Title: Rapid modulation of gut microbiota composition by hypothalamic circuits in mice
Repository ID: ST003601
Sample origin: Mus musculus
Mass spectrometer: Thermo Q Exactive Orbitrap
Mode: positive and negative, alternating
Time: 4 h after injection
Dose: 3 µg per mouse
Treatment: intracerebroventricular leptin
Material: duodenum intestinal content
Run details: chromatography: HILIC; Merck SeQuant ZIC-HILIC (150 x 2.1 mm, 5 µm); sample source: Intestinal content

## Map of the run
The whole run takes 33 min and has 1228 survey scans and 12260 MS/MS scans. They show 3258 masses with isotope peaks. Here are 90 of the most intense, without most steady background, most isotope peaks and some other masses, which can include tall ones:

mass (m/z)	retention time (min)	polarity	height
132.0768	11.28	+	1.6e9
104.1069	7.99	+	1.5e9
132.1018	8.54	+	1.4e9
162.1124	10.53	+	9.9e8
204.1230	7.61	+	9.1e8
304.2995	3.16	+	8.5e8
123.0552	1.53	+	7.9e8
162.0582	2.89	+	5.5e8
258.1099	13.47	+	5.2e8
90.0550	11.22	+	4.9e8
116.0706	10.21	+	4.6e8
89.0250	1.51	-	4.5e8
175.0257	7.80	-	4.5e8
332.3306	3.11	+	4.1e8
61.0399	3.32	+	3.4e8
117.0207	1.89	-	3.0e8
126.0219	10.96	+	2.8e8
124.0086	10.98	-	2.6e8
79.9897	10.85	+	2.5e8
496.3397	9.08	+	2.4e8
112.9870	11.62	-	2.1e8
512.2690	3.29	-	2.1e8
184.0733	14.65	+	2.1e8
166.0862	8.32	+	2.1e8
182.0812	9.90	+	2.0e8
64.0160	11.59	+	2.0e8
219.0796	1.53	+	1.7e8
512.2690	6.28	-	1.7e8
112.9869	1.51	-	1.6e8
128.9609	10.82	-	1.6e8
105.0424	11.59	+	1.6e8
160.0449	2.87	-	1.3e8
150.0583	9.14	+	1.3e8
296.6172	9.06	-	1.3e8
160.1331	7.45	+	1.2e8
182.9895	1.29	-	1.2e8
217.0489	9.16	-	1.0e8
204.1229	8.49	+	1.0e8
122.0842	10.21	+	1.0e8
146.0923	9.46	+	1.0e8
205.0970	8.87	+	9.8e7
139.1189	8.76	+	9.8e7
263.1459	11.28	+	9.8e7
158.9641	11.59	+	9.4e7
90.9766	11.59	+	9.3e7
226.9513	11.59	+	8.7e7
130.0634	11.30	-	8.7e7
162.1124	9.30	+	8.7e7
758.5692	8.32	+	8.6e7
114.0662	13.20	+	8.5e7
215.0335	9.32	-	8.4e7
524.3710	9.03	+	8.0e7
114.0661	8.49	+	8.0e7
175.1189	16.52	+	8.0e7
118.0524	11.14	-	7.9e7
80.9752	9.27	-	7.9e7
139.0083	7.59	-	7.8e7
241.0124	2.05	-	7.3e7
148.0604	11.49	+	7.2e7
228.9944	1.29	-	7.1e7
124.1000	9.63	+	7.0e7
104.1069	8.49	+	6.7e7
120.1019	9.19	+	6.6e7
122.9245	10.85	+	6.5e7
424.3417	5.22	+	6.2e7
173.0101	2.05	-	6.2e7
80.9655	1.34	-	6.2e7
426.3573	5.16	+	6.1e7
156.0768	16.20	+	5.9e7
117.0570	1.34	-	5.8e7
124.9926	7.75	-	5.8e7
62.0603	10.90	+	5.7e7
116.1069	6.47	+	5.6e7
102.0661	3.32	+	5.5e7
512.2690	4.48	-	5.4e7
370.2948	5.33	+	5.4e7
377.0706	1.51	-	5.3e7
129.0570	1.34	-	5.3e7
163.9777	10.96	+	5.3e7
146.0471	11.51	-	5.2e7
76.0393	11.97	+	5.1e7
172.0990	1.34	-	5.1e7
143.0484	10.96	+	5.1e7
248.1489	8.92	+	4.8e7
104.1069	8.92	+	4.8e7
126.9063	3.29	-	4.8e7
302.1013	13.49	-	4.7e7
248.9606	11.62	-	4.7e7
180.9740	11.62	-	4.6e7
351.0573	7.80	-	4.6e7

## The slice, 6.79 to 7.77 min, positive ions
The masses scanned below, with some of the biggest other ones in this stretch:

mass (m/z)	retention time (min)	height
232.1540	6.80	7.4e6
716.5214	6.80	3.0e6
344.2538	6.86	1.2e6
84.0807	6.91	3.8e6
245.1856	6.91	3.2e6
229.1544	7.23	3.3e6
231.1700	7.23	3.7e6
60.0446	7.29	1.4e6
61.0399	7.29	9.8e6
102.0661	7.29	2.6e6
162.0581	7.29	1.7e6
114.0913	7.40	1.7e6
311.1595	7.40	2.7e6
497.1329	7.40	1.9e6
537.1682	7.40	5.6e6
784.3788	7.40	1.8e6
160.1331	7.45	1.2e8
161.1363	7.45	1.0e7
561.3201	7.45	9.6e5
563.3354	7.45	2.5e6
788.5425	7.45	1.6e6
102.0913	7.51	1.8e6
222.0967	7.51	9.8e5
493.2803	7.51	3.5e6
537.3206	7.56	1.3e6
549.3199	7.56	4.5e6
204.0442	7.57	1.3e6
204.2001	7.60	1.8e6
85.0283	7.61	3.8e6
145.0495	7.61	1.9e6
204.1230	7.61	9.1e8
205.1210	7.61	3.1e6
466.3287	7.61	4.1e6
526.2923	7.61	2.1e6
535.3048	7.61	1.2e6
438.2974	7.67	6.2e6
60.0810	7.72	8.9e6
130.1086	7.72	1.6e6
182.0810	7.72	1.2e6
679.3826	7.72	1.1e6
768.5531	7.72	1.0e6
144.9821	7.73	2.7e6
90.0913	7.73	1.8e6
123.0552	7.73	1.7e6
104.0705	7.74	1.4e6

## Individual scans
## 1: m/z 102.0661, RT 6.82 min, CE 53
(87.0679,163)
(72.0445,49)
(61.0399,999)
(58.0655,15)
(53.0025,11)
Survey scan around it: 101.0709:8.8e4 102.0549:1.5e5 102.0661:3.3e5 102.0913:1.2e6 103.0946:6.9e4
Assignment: Composition C3H8N3O+; not identified further. Estimated probability 1.00.

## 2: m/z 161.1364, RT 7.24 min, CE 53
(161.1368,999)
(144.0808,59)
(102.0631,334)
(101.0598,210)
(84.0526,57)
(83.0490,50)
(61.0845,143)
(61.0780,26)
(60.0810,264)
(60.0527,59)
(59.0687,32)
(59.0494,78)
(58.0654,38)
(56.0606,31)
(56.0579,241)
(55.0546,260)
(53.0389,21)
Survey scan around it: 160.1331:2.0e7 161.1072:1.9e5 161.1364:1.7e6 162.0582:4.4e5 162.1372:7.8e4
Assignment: Composition C8H18NO2+; not identified further. The selected precursor is its M+1 isotope peak.

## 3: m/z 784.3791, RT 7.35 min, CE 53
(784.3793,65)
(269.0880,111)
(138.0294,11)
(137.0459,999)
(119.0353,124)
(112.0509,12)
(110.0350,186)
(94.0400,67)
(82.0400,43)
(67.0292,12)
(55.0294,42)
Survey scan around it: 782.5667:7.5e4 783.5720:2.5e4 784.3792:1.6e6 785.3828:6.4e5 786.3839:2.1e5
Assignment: Small ions: 137.0459 C5H5N4O+, 119.0353 C5H3N4+, 110.0350 C4H4N3O+, 94.0400 C4H4N3+. No formula scored well. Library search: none.

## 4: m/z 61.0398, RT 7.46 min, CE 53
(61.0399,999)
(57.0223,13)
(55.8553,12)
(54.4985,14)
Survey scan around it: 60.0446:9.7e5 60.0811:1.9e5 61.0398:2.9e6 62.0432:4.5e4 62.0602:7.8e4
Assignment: Tentative composition CH5N2O+. Possibly formed in the source.

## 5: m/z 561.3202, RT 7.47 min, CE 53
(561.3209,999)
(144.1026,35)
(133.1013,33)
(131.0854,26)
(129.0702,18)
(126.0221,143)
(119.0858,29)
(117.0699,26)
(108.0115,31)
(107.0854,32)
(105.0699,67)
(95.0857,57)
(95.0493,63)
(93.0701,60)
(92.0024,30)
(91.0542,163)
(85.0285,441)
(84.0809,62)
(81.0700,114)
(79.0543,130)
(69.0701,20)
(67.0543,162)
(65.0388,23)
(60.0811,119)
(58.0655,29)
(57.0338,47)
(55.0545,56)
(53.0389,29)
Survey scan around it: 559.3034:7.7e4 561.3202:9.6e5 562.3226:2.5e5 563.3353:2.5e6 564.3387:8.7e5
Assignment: Small ions: 133.1013 C10H13+, 131.0854 C10H11+, 119.0858 C9H11+, 117.0699 C9H9+, 107.0854 C8H11+, 105.0699 C8H9+, 95.0857 C7H11+, 95.0493 C6H7O+, 93.0701 C7H9+, 91.0542 C7H7+, 85.0285 C4H5O2+, 84.0809 C5H10N+, 81.0700 C6H9+, 79.0543 C6H7+, 67.0543 C5H7+, 65.0388 C5H5+, 60.0811 C3H10N+, 58.0655 C3H8N+, 57.0338 C3H5O+, 55.0545 C4H7+, 53.0389 C4H5+. Often a marker: 91.0542 (benzyl or tropylium), 85.0285 (the acylcarnitine marker); isomers are possible. Formula candidates: C27H49N2O8S+, score 0.22. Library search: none.

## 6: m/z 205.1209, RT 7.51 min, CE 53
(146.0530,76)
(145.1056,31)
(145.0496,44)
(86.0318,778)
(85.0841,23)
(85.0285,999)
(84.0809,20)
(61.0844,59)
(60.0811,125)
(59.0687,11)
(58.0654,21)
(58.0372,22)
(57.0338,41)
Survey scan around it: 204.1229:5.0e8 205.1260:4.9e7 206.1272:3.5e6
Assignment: Small ions: 85.0285 C4H5O2+, 60.0811 C3H10N+. Often a marker: 85.0285 (the acylcarnitine marker); isomers are possible. No formula scored well. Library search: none. The spectrum may be mixed.

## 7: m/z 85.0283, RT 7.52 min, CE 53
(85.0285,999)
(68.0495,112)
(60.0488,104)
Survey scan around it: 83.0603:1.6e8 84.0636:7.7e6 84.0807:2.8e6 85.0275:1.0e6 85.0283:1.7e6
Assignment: Composition C4H5O2+; not identified further. Possibly formed in the source.

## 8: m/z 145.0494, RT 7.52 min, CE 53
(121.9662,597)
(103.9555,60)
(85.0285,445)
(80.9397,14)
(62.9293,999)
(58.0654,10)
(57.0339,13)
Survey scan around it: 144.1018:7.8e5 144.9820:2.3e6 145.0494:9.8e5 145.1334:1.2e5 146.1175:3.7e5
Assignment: Tentative composition C6H9O4+. Much of the strong signal is not assigned to this ion. The spectrum may be mixed.

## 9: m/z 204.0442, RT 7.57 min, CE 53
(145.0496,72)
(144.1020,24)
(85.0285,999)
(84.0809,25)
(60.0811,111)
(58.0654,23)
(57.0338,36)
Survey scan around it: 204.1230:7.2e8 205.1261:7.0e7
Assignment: Composition C14H6NO+; not identified further. Possibly formed in the source. Much of the strong signal is not assigned to this ion. The spectrum may be mixed.

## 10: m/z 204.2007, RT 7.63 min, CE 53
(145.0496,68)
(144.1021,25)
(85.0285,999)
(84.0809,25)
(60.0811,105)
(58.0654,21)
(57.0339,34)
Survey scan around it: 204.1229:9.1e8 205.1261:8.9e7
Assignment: No formula scored well. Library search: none. The spectrum may be mixed.

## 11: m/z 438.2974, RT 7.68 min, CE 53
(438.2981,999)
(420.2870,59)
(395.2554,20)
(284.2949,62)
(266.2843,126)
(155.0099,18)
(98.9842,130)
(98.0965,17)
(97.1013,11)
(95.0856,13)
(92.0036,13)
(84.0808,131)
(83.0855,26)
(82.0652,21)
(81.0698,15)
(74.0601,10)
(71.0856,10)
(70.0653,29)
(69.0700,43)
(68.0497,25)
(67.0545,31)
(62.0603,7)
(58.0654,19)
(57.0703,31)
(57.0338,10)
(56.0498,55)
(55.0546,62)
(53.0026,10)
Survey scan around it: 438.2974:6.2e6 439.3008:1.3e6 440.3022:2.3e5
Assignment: Tentatively the lipid LPE O-16:1 (C21H44NO6P, [M+H]+). Estimated probability 0.80.
Fragment ions:
  53.0026 C3HO+
  55.0546 C4H7+
  56.0498 C3H6N+
  57.0338 C3H5O+
  57.0703 C4H9+
  58.0654 C3H8N+
  62.0603 C2H8NO+
  67.0545 C5H7+
  68.0497 C4H6N+
  69.0700 C5H9+
  70.0653 C4H8N+
  71.0856 C5H11+
  74.0601 C3H8NO+
  81.0698 C6H9+
  82.0652 C5H8N+
  83.0855 C6H11+
  84.0808 C5H10N+
  95.0856 C7H11+
  97.1013 C7H13+
  98.0965 C6H12N+
  98.9842 H4O4P+
  155.0099 C3H8O5P+
  266.2843 C18H36N+
  284.2949 C18H38NO+
  395.2554 C19H40O6P+ loss of C2H5N
  420.2870 C21H43NO5P+ loss of H2O
  438.2981 precursor

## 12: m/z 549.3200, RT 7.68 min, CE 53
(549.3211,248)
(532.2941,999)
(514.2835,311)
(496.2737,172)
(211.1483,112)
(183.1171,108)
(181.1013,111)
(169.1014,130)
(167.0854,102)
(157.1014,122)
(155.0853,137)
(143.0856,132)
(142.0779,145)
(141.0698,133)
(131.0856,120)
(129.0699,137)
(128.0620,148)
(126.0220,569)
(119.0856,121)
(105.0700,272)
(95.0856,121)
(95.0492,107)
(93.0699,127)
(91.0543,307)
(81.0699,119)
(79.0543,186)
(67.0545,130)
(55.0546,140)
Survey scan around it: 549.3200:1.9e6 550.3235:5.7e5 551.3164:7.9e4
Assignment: Tentative composition C26H49N2O8S+. This spectrum alone may not be enough to confirm it. Estimated probability 0.71.
Fragment ions:
  55.0546 C4H7+
  67.0545 C5H7+
  79.0543 C6H7+
  81.0699 C6H9+
  91.0543 C7H7+
  93.0699 C7H9+
  95.0492 C6H7O+
  95.0856 C7H11+
  105.0700 C8H9+
  119.0856 C9H11+
  126.0220 C2H8NO3S+
  128.0620 C10H8+•
  129.0699 C10H9+
  131.0856 C10H11+
  141.0698 C11H9+
  142.0779 C11H10+•
  143.0856 C11H11+
  155.0853 C12H11+
  157.1014 C12H13+
  169.1014 C13H13+
  183.1171 C14H15+
  211.1483 C16H19+
  496.2737 C26H42NO6S+ loss of 2 H2O + NH3
  514.2835 C26H44NO7S+ loss of H2O + NH3
  532.2941 C26H46NO8S+ loss of NH3
  549.3211 precursor

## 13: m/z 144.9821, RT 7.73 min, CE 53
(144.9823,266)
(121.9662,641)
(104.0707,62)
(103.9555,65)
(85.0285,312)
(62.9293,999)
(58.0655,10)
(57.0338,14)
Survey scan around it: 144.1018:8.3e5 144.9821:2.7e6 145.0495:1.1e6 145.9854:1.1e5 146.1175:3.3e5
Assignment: Likely inorganic or metal-containing ion. Estimated probability 0.80.

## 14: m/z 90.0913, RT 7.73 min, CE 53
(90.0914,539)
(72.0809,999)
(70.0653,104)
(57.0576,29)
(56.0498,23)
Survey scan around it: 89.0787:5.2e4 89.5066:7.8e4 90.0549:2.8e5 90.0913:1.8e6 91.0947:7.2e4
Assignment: Likely Dimethylethanolamine, CN(C)CCO (C4H11NO, [M+H]+). Estimated probability 0.77. Class: Organonitrogen compounds.
Ranked candidates for C4H11NO [M+H]+:
  Dimethylethanolamine, CN(C)CCO (0.77)
  something else (0.23)
Fragment ions:
  72.0809 C4H10N+ loss of H2O
  90.0914 precursor

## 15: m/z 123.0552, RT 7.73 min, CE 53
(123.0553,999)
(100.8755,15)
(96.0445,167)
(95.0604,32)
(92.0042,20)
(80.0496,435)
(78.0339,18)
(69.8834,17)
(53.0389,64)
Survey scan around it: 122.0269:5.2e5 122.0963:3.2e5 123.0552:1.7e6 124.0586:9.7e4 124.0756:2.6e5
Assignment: Likely Nicotinamide, NC(=O)c1cccnc1 or a close isomer (C6H6N2O, [M+H]+). Estimated probability 0.77. Class: Pyridines and derivatives.
Ranked candidates for C6H6N2O [M+H]+:
  Nicotinamide, NC(=O)c1cccnc1 (0.45)
  something else (0.55)
Fragment ions:
  53.0389 C4H5+ loss of C2H2N2O
  78.0339 C5H4N+ loss of CH3NO
  80.0496 C5H6N+ loss of HNCO
  95.0604 C5H7N2+ loss of CO
  96.0445 C5H6NO+ loss of HCN
  123.0553 precursor

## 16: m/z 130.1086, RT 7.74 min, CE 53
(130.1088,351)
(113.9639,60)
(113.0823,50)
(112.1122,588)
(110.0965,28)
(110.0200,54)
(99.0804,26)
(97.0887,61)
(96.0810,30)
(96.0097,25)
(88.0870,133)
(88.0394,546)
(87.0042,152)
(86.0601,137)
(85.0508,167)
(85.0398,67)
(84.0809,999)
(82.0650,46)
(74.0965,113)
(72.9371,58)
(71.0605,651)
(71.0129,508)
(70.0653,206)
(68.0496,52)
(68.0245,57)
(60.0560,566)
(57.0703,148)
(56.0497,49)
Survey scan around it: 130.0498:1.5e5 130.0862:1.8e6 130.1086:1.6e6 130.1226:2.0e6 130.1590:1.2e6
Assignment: Ion C4H12N5+, likely [M+H]+ of C4H11N5; structure open. The spectrum may be mixed.

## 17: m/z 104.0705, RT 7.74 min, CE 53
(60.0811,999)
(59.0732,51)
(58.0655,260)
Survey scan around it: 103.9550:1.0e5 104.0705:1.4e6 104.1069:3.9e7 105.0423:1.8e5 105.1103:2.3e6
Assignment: Ion C4H10NO2+, likely [M+H]+ of C4H9NO2; structure open. Estimated probability 0.74. The spectrum may be mixed.
Fragment ions:
  58.0655 C3H8N+ loss of CH2O2
  60.0811 C3H10N+ loss of CO2

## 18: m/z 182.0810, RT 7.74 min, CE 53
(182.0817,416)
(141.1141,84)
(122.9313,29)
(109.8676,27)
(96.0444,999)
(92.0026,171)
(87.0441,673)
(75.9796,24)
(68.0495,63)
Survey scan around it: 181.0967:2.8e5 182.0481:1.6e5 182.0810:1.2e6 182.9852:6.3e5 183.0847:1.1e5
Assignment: Tentative composition C9H12NO3+. Estimated probability 0.69.
Ranked candidates for C9H11NO3 [M+H]+:
  4-pyridin-3-yloxybutanoic acid, O=C(O)CCCOc1cccnc1 (0.11)
  something else (0.89)
Fragment ions:
  68.0495 C4H6N+
  87.0441 C4H7O2+ loss of C5H5NO
  96.0444 C5H6NO+ loss of C4H6O2
  182.0817 precursor

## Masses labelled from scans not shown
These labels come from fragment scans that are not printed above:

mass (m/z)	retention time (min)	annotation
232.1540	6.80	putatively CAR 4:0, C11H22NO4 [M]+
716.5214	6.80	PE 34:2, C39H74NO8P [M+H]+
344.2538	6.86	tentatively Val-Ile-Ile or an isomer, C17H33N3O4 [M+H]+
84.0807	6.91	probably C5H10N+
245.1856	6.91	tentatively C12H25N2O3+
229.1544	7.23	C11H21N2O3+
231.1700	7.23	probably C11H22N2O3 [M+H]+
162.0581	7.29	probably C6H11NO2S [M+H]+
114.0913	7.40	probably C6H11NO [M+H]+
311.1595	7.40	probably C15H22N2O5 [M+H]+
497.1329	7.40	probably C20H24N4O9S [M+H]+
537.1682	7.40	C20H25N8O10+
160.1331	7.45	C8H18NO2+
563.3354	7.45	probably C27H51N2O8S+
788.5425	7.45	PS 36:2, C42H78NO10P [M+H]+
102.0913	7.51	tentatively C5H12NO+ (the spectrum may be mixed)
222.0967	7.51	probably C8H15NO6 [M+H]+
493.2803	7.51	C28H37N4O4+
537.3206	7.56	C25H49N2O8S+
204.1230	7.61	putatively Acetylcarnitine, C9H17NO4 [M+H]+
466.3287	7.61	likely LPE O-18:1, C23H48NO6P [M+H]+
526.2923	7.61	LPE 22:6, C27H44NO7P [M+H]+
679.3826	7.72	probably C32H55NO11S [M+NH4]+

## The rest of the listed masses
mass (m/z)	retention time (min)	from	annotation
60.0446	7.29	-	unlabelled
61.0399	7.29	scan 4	tentatively CH5N2O+
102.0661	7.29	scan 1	C3H8N3O+
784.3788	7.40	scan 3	unlabelled
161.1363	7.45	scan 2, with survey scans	probably an isotope peak of 160.1331
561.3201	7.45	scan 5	unlabelled
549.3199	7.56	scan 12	tentatively C26H49N2O8S+
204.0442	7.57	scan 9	probably C14H6NO+ (the spectrum may be mixed)
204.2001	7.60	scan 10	unlabelled
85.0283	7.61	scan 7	probably C4H5O2+
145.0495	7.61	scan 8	tentatively C6H9O4+ (the spectrum may be mixed)
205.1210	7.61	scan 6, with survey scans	probably an isotope peak of 204.1230
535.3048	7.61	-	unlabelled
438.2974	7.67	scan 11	tentatively LPE O-16:1, C21H44NO6P [M+H]+
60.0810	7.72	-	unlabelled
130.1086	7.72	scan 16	probably C4H11N5 [M+H]+ (the spectrum may be mixed)
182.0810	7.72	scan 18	tentatively C9H12NO3+
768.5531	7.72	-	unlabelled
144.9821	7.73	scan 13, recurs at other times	probably an inorganic or metal-containing ion (perhaps background, or a peak's tail)
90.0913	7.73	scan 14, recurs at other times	likely Dimethylethanolamine, C4H11NO [M+H]+ (perhaps background, or a peak's tail)
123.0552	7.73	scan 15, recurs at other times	likely Nicotinamide or an isomer, C6H6N2O [M+H]+ (perhaps background, or a peak's tail)
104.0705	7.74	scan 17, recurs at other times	probably C4H9NO2 [M+H]+ (the spectrum may be mixed) (perhaps background, or a peak's tail)